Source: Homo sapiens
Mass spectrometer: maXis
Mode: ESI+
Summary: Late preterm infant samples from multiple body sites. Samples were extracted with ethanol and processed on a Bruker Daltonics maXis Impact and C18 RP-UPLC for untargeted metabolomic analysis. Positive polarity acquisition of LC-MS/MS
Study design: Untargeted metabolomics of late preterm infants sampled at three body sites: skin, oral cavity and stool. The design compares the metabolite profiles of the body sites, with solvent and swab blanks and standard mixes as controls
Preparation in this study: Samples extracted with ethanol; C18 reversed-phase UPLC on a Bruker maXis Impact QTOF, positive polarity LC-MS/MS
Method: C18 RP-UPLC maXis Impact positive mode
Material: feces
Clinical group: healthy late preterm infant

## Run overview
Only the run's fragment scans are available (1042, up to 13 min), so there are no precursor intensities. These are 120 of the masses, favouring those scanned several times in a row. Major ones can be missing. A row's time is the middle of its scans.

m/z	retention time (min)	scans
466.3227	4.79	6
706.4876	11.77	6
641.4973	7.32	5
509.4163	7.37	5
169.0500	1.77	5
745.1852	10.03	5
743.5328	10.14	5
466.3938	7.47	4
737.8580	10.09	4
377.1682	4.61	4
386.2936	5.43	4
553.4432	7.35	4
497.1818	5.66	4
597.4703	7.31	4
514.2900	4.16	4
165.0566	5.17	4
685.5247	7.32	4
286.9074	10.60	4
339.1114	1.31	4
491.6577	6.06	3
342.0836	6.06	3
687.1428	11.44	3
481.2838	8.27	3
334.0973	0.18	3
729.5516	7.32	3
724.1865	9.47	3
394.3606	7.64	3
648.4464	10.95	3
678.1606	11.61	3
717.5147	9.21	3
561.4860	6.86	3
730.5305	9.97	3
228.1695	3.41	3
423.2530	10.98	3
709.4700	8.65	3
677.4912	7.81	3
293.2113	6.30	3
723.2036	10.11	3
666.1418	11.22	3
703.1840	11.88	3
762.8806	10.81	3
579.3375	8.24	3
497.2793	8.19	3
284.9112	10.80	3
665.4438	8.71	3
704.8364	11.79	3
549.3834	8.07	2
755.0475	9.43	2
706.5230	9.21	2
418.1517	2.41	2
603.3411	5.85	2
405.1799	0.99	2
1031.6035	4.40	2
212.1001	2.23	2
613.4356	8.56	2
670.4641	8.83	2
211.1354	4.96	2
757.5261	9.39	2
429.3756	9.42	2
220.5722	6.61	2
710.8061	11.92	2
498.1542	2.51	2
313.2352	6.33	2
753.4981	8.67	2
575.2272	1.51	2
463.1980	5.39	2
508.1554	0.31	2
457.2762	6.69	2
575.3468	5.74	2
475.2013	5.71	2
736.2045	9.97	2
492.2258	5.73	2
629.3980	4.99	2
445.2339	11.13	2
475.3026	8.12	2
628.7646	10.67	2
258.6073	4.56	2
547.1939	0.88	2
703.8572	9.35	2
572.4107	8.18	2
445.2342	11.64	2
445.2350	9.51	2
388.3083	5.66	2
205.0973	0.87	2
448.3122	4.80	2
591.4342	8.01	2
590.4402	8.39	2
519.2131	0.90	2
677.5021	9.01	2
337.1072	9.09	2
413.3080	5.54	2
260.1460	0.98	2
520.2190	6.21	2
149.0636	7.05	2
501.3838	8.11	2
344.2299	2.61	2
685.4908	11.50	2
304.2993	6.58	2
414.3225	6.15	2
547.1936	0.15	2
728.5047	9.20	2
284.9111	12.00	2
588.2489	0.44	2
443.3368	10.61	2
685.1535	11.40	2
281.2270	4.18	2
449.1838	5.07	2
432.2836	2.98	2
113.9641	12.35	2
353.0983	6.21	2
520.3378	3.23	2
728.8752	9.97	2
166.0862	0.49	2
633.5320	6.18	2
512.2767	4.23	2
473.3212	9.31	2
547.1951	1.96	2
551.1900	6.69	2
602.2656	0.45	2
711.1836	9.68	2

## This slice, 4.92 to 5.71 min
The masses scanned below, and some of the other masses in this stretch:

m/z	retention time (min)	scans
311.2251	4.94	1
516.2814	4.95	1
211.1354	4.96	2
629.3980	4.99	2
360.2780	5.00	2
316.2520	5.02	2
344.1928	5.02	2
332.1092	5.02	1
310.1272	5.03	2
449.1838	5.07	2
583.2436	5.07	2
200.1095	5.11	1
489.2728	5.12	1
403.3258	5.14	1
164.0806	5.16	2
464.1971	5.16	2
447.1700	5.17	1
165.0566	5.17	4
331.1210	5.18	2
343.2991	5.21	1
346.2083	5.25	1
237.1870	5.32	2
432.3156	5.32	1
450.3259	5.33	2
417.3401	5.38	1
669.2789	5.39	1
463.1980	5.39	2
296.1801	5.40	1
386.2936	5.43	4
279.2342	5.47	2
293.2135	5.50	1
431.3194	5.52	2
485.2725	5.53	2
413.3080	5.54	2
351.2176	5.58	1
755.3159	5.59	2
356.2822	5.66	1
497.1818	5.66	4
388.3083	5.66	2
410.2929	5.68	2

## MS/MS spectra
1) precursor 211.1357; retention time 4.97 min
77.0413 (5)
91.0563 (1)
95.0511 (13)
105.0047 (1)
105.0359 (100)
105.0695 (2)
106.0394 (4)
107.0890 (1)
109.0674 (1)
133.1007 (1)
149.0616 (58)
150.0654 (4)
Best ion formula, uncertain: C12H19O3+. A better scan would help confirm this.
Annotated peaks:
- 149.0616 C9H9O2+
- 105.0359 C7H5O+
- 95.0511 C6H7O+

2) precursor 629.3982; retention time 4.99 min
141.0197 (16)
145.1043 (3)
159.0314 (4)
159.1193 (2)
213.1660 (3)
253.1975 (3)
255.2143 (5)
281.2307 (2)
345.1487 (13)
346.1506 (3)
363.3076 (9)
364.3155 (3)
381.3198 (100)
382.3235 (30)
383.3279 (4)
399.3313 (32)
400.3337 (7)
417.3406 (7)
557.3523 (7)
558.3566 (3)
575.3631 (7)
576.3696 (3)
Best ion formula, uncertain: C33H57O11+. A better scan would help confirm this.

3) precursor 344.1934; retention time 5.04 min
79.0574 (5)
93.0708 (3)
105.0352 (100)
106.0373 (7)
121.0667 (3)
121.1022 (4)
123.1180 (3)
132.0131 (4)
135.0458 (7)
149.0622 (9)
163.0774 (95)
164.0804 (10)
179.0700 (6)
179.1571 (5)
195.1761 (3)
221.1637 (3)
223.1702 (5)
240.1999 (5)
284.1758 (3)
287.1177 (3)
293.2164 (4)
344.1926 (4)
Best ion formula, uncertain: C13H30NO9+. The call may need more than this one scan.
Annotated peaks:
- 344.1926 C13H30NO9+ precursor
- 179.0700 C10H11O3+
- 163.0774 C10H11O2+
- 149.0622 C9H9O2+
- 135.0458 C8H7O2+
- 121.1022 C9H13+
- 105.0352 C7H5O+

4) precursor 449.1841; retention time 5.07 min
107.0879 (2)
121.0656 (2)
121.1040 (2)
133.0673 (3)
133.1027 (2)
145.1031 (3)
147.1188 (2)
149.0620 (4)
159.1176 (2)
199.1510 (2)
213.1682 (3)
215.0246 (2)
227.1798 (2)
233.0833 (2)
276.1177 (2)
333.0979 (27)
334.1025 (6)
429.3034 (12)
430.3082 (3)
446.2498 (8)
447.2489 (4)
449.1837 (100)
Best ion formula, uncertain: C21H30NaO9+. A better scan would help confirm this.

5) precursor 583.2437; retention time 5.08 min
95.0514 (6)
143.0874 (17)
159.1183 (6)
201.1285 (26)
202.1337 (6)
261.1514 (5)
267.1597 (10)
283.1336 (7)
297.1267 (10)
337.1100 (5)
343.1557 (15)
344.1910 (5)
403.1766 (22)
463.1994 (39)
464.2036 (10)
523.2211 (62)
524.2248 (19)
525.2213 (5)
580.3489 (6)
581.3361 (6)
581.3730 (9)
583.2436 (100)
Best ion formula, uncertain: C28H39O13+. A better scan would help confirm this.
Annotated peaks:
- 583.2436 C28H39O13+ precursor
- 523.2211 C26H35O11+
- 463.1994 C24H31O9+
- 403.1766 C22H27O7+
- 343.1557 C20H23O5+
- 297.1267 C22H17O+
- 283.1336 C18H19O3+
- 267.1597 C15H23O4+
- 261.1514 C16H21O3+
- 201.1285 C14H17O+
- 159.1183 C12H15+
- 143.0874 C11H11+
- 95.0514 C6H7O+

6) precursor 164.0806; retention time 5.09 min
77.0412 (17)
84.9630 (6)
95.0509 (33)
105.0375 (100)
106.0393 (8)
Best ion formula, uncertain: C10H11O2+. The selected precursor is its M+1 isotope peak.

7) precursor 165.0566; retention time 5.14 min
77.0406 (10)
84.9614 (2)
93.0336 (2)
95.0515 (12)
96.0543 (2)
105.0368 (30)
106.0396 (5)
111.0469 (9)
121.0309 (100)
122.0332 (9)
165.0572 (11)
Best ion formula, uncertain: C9H9O3+. A better scan would help confirm this.
Annotated peaks:
- 165.0572 C9H9O3+ precursor
- 121.0309 C7H5O2+
- 95.0515 C6H7O+
- 77.0406 C6H5+

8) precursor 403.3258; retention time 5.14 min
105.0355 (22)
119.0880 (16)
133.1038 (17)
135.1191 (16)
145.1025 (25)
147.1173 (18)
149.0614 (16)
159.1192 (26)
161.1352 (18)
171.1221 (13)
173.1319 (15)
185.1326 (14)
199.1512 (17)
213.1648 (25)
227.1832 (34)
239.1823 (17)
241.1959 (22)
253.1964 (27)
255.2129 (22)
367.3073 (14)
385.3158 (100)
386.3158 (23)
Best ion formula, uncertain: C26H43O3+. A better scan would help confirm this.
Annotated peaks:
- 385.3158 C26H41O2+
- 255.2129 C19H27+
- 241.1959 C18H25+
- 227.1832 C17H23+
- 213.1648 C16H21+
- 199.1512 C15H19+
- 185.1326 C14H17+
- 173.1319 C13H17+
- 161.1352 C12H17+
- 159.1192 C12H15+
- 149.0614 C9H9O2+
- 147.1173 C11H15+
- 145.1025 C11H13+
- 135.1191 C10H15+
- 133.1038 C10H13+
- 119.0880 C9H11+
- 105.0355 C7H5O+

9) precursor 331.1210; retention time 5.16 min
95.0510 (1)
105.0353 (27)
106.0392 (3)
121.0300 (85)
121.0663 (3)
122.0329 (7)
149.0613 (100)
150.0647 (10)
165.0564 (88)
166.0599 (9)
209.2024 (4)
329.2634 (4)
C18H19O6+; most likely C18H18O6 as [M+H]+. No structure assigned. A better scan would help confirm this.
Annotated peaks:
- 165.0564 C9H9O3+
- 149.0613 C9H9O2+
- 121.0300 C7H5O2+
- 105.0353 C7H5O+
Candidates for C18H18O6 [M+H]+, with the chance of each:
- O=C(OCCOCCOC(=O)c1ccc(O)cc1)c1ccccc1 (in silico), p=14%
- O=C(OCCOCCOC(=O)c1ccccc1O)c1ccccc1 (in silico), p=5%
- none of these, p=81%

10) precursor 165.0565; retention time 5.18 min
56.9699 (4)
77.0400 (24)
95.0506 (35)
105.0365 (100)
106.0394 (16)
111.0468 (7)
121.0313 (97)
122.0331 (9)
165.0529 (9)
The ion is C9H9O3+. Some main peaks are unassigned, so the spectrum may be mixed.

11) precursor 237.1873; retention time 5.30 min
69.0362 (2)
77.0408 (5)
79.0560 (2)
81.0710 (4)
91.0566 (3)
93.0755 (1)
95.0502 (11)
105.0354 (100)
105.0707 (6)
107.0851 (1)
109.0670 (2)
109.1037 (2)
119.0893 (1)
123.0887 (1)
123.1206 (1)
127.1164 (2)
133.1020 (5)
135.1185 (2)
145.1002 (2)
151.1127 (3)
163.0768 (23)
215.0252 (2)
C15H25O2+; most likely C15H24O2 as [M+H]+. No structure assigned. A better scan would help confirm this.
Annotated peaks:
- 133.1020 C10H13+
- 105.0707 C8H9+
- 105.0354 C7H5O+
- 95.0502 C6H7O+
- 77.0408 C6H5+

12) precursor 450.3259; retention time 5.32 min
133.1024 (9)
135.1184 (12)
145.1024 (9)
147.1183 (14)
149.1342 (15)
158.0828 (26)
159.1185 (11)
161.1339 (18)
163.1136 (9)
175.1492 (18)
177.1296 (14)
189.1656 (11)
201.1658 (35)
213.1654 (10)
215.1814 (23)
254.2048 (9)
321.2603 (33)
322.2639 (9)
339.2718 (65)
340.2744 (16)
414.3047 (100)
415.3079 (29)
[M+H]+ of C26H43NO5, probably Glycoursodeoxycholic acid, CC(CCC(=O)NCC(=O)O)C1CCC2C3C(O)CC4CC(O)CCC4(C)C3CCC12C. Class: Steroids and steroid derivatives.
Annotated peaks:
- 414.3047 C26H40NO3+
- 339.2718 C24H35O+
- 321.2603 C24H33+
- 215.1814 C16H23+
- 213.1654 C16H21+
- 201.1658 C15H21+
- 189.1656 C14H21+
- 177.1296 C12H17O+
- 175.1492 C13H19+
- 163.1136 C11H15O+
- 161.1339 C12H17+
- 159.1185 C12H15+
- 158.0828 C7H12NO3+
- 149.1342 C11H17+
- 147.1183 C11H15+
- 145.1024 C11H13+
- 135.1184 C10H15+
- 133.1024 C10H13+
Candidates for C26H43NO5 [M+H]+, with the chance of each:
- Glycoursodeoxycholic acid, CC(CCC(=O)NCC(=O)O)C1CCC2C3C(O)CC4CC(O)CCC4(C)C3CCC12C, p=84%
- glycodeoxycholic acid, CC(CCC(=O)NCC(=O)O)C1CCC2C3CCC4CC(O)CCC4(C)C3CC(O)C12C, p=3%
- none of these, p=13%

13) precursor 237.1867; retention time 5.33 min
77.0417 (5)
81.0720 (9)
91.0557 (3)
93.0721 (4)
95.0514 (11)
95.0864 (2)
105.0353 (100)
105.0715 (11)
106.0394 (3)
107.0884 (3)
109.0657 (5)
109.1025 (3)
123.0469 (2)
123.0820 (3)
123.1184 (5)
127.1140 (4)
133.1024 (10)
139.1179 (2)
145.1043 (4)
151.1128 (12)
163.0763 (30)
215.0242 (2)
C15H25O2+; most likely C15H24O2 as [M+H]+. No structure assigned.
Annotated peaks:
- 151.1128 C10H15O+
- 133.1024 C10H13+
- 127.1140 C8H15O+
- 123.1184 C9H15+
- 109.0657 C7H9O+
- 105.0715 C8H9+
- 105.0353 C7H5O+
- 95.0514 C6H7O+
- 81.0720 C6H9+

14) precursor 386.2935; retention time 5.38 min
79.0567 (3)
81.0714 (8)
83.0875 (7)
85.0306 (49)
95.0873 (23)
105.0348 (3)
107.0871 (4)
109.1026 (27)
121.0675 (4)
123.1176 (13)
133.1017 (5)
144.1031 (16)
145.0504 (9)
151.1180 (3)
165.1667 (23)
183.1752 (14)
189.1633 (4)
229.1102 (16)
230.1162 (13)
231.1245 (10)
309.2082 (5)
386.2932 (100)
Tentatively the lipid CAR 14:1;O (C21H39NO5, [M+H]+). A better scan would help confirm this.
Annotated peaks:
- 386.2932 C21H40NO5+ precursor
- 309.2082 C18H29O4+
- 231.1245 C11H19O5+
- 229.1102 C11H17O5+
- 189.1633 C14H21+
- 183.1752 C12H23O+
- 145.0504 C6H9O4+
- 144.1031 C7H14NO2+
- 133.1017 C10H13+
- 123.1176 C9H15+
- 109.1026 C8H13+
- 107.0871 C8H11+
- 105.0348 C7H5O+
- 95.0873 C7H11+
- 85.0306 C4H5O2+
- 83.0875 C6H11+
- 81.0714 C6H9+

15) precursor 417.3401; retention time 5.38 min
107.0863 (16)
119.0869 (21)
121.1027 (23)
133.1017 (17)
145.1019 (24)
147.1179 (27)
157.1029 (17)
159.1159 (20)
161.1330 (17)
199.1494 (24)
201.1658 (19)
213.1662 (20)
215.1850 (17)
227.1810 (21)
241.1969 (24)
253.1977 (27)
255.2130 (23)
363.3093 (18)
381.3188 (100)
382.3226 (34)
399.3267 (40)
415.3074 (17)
The ion is C27H45O3+. Class: Steroids and steroid derivatives.
Annotated peaks:
- 399.3267 C27H43O2+
- 381.3188 C27H41O+
- 363.3093 C27H39+
- 255.2130 C19H27+
- 241.1969 C18H25+
- 227.1810 C17H23+
- 213.1662 C16H21+
- 201.1658 C15H21+
- 199.1494 C15H19+
- 161.1330 C12H17+
- 159.1159 C12H15+
- 157.1029 C12H13+
- 147.1179 C11H15+
- 145.1019 C11H13+
- 133.1017 C10H13+
- 121.1027 C9H13+
- 119.0869 C9H11+
- 107.0863 C8H11+
Candidates, with the chance of each:
- 5alpha-Cholest-25-ene-3alpha,7alpha,12alpha,26-tetrol, CC(=CO)CCCC(C)C1CCC2C3C(O)CC4CC(O)CCC4(C)C3CC(O)C12C as [M+H-H2O]+, p=9%
- 5beta-Bufol, CC(CCCC(C)(O)CO)C1CCC2C3C(O)CC4CC(O)CCC4(C)C3CC(O)C12C as [M+H-2H2O]+, p=8%
- 5b-Cholestane-3a,7a,12a,24,25-pentol, CC(CCC(O)C(C)(C)O)C1CCC2C3C(O)CC4CC(O)CCC4(C)C3CC(O)C12C as [M+H-2H2O]+, p=3%
- none of these, p=80%

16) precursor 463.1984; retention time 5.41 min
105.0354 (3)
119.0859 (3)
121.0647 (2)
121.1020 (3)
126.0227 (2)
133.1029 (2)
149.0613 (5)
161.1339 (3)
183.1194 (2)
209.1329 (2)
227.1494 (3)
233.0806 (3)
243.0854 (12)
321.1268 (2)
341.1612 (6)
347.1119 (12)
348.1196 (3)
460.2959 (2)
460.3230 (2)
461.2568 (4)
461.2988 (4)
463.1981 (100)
Best ion formula, uncertain: C22H32NaO9+. A better scan would help confirm this.
Annotated peaks:
- 463.1981 C22H32NaO9+ precursor
- 347.1119 C16H20NaO7+
- 183.1194 C14H15+
- 161.1339 C12H17+
- 149.0613 C9H9O2+
- 133.1029 C10H13+
- 121.1020 C9H13+
- 119.0859 C9H11+
- 105.0354 C7H5O+

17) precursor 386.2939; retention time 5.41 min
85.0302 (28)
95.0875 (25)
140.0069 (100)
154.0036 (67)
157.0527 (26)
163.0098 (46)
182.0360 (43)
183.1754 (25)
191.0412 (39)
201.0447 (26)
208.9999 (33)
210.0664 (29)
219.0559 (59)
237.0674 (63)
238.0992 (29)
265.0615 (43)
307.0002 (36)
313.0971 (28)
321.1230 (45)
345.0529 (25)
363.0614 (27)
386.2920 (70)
The ion is C21H40NO5+. A better scan would help confirm this. Some main peaks are unassigned, so the spectrum may be mixed.

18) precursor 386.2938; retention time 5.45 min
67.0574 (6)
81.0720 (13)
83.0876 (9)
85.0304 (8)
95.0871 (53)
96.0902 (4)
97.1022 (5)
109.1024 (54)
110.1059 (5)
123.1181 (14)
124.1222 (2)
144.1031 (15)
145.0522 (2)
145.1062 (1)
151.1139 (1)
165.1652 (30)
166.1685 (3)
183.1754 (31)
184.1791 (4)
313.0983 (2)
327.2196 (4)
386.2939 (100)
C21H40NO5+; most likely C21H39NO5 as [M+H]+. No structure assigned.
Annotated peaks:
- 386.2939 C21H40NO5+ precursor
- 327.2196 C18H31O5+
- 183.1754 C12H23O+
- 165.1652 C12H21+
- 144.1031 C7H14NO2+
- 123.1181 C9H15+
- 109.1024 C8H13+
- 97.1022 C7H13+
- 95.0871 C7H11+
- 85.0304 C4H5O2+
- 83.0876 C6H11+
- 81.0720 C6H9+

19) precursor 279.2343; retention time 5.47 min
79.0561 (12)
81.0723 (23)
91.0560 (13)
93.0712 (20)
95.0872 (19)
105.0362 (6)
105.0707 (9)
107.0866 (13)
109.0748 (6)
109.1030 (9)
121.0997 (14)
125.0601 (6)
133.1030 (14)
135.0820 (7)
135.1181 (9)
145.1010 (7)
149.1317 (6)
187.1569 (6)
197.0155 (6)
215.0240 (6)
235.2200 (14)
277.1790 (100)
Best ion formula, uncertain: C18H31O2+. Some main peaks are unassigned, so the spectrum may be mixed.

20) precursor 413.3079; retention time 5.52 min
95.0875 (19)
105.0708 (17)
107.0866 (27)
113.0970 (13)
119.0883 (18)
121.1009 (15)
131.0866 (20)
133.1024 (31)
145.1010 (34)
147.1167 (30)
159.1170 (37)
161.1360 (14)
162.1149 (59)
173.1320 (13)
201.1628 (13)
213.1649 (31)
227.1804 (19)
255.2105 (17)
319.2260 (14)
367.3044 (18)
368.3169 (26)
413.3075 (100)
The ion is C27H41O3+. Class: Steroids and steroid derivatives.
Annotated peaks:
- 413.3075 C27H41O3+ precursor
- 367.3044 C26H39O+
- 319.2260 C20H31O3+
- 255.2105 C19H27+
- 227.1804 C17H23+
- 213.1649 C16H21+
- 201.1628 C15H21+
- 173.1320 C13H17+
- 159.1170 C12H15+
- 147.1167 C11H15+
- 145.1010 C11H13+
- 133.1024 C10H13+
- 131.0866 C10H11+
- 121.1009 C9H13+
- 113.0970 C7H13O+
- 107.0866 C8H11+
- 105.0708 C8H9+
- 95.0875 C7H11+

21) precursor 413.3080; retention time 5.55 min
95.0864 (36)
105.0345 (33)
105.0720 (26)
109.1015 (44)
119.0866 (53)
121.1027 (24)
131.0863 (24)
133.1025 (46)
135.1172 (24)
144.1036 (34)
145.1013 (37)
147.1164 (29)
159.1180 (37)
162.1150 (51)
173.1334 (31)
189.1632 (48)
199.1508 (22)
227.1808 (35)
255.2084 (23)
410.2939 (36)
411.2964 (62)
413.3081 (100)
The ion is C27H41O3+. A better scan would help confirm this.
Annotated peaks:
- 413.3081 C27H41O3+ precursor
- 227.1808 C17H23+
- 199.1508 C15H19+
- 189.1632 C14H21+
- 173.1334 C13H17+
- 159.1180 C12H15+
- 147.1164 C11H15+
- 145.1013 C11H13+
- 135.1172 C10H15+
- 133.1025 C10H13+
- 131.0863 C10H11+
- 121.1027 C9H13+
- 119.0866 C9H11+
- 109.1015 C8H13+
- 105.0720 C8H9+
- 105.0345 C7H5O+
- 95.0864 C7H11+

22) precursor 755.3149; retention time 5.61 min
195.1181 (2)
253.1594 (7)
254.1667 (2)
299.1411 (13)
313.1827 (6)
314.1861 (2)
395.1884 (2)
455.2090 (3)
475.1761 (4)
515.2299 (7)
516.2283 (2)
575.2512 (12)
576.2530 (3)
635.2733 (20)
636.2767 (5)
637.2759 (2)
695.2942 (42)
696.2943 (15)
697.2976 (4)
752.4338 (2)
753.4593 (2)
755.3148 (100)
Best ion formula, uncertain: C34H52NaO17+.
Annotated peaks:
- 755.3148 C34H52NaO17+ precursor
- 575.2512 C28H40NaO11+
- 475.1761 C19H32NaO12+
- 195.1181 C15H15+

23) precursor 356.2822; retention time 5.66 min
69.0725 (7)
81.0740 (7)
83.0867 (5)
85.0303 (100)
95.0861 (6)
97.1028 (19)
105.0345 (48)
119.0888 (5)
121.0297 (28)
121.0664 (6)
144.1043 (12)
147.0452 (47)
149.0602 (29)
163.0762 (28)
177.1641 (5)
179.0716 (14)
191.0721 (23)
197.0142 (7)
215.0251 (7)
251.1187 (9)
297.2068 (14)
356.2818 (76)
The ion is C20H38NO4+. Class: Fatty Acyls. A better scan would help confirm this.
Annotated peaks:
- 356.2818 C20H38NO4+ precursor
- 297.2068 C17H29O4+
- 179.0716 C10H11O3+
- 177.1641 C13H21+
- 163.0762 C10H11O2+
- 149.0602 C9H9O2+
- 147.0452 C9H7O2+
- 144.1043 C7H14NO2+
- 121.0664 C8H9O+
- 121.0297 C7H5O2+
- 105.0345 C7H5O+
- 97.1028 C7H13+
- 95.0861 C7H11+
- 85.0303 C4H5O2+
- 83.0867 C6H11+

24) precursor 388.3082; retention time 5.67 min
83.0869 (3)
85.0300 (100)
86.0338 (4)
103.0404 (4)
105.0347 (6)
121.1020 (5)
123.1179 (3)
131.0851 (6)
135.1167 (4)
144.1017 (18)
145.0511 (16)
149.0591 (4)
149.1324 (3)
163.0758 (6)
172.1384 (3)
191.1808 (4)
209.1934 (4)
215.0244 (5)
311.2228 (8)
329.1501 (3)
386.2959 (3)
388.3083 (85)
Tentatively the lipid CAR 14:0;O (C21H41NO5, [M+H]+).
Annotated peaks:
- 388.3083 C21H42NO5+ precursor
- 311.2228 C18H31O4+
- 191.1808 C14H23+
- 163.0758 C10H11O2+
- 145.0511 C6H9O4+
- 144.1017 C7H14NO2+
- 131.0851 C10H11+
- 121.1020 C9H13+
- 105.0347 C7H5O+
- 85.0300 C4H5O2+

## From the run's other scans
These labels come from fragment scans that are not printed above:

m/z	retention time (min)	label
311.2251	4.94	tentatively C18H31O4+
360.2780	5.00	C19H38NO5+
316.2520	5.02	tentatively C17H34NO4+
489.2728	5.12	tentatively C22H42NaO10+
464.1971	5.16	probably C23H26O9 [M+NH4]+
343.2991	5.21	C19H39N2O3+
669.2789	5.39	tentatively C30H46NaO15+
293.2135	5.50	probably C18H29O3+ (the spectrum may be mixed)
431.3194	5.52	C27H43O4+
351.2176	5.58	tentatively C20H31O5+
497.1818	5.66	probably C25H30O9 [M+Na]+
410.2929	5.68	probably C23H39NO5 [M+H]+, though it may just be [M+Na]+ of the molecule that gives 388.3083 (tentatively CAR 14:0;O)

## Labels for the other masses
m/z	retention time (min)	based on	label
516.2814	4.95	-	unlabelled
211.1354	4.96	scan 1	tentatively C12H19O3+
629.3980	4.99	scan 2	tentatively C33H57O11+
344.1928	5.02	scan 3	tentatively C13H30NO9+
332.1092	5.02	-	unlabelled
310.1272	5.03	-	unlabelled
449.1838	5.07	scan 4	tentatively C21H30NaO9+
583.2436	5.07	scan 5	tentatively C28H39O13+
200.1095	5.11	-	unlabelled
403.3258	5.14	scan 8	tentatively C26H43O3+
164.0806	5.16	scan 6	perhaps an isotope peak of C10H11O2+
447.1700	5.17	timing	probably [M+H]+ of the molecule that gives 464.1971 (C23H26O9)
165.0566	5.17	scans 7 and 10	tentatively C9H9O3+
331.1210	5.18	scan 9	probably C18H18O6 [M+H]+
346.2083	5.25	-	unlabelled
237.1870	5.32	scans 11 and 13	probably C15H24O2 [M+H]+
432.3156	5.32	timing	probably [M+H-H2O]+ of the molecule that gives 450.3259 (likely Glycoursodeoxycholic acid)
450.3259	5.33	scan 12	likely Glycoursodeoxycholic acid, C26H43NO5 [M+H]+
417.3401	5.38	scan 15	C27H45O3+
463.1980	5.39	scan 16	tentatively C22H32NaO9+
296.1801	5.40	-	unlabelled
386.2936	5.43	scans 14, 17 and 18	tentatively CAR 14:1;O, C21H39NO5 [M+H]+
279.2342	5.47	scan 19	tentatively C18H31O2+ (the spectrum may be mixed)
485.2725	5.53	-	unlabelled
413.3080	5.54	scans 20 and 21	C27H41O3+
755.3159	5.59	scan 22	tentatively C34H52NaO17+
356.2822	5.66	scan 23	probably C20H38NO4+
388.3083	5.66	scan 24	tentatively CAR 14:0;O, C21H41NO5 [M+H]+

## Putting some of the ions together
- At 5.16 min, 2 masses probably come from one molecule, C23H26O9: 464.1971 [M+NH4]+ and 447.1700 [M+H]+.
- At 5.33 min, 2 masses probably come from one molecule, likely Glycoursodeoxycholic acid (C26H43NO5): 450.3259 [M+H]+ and 432.3156 [M+H-H2O]+.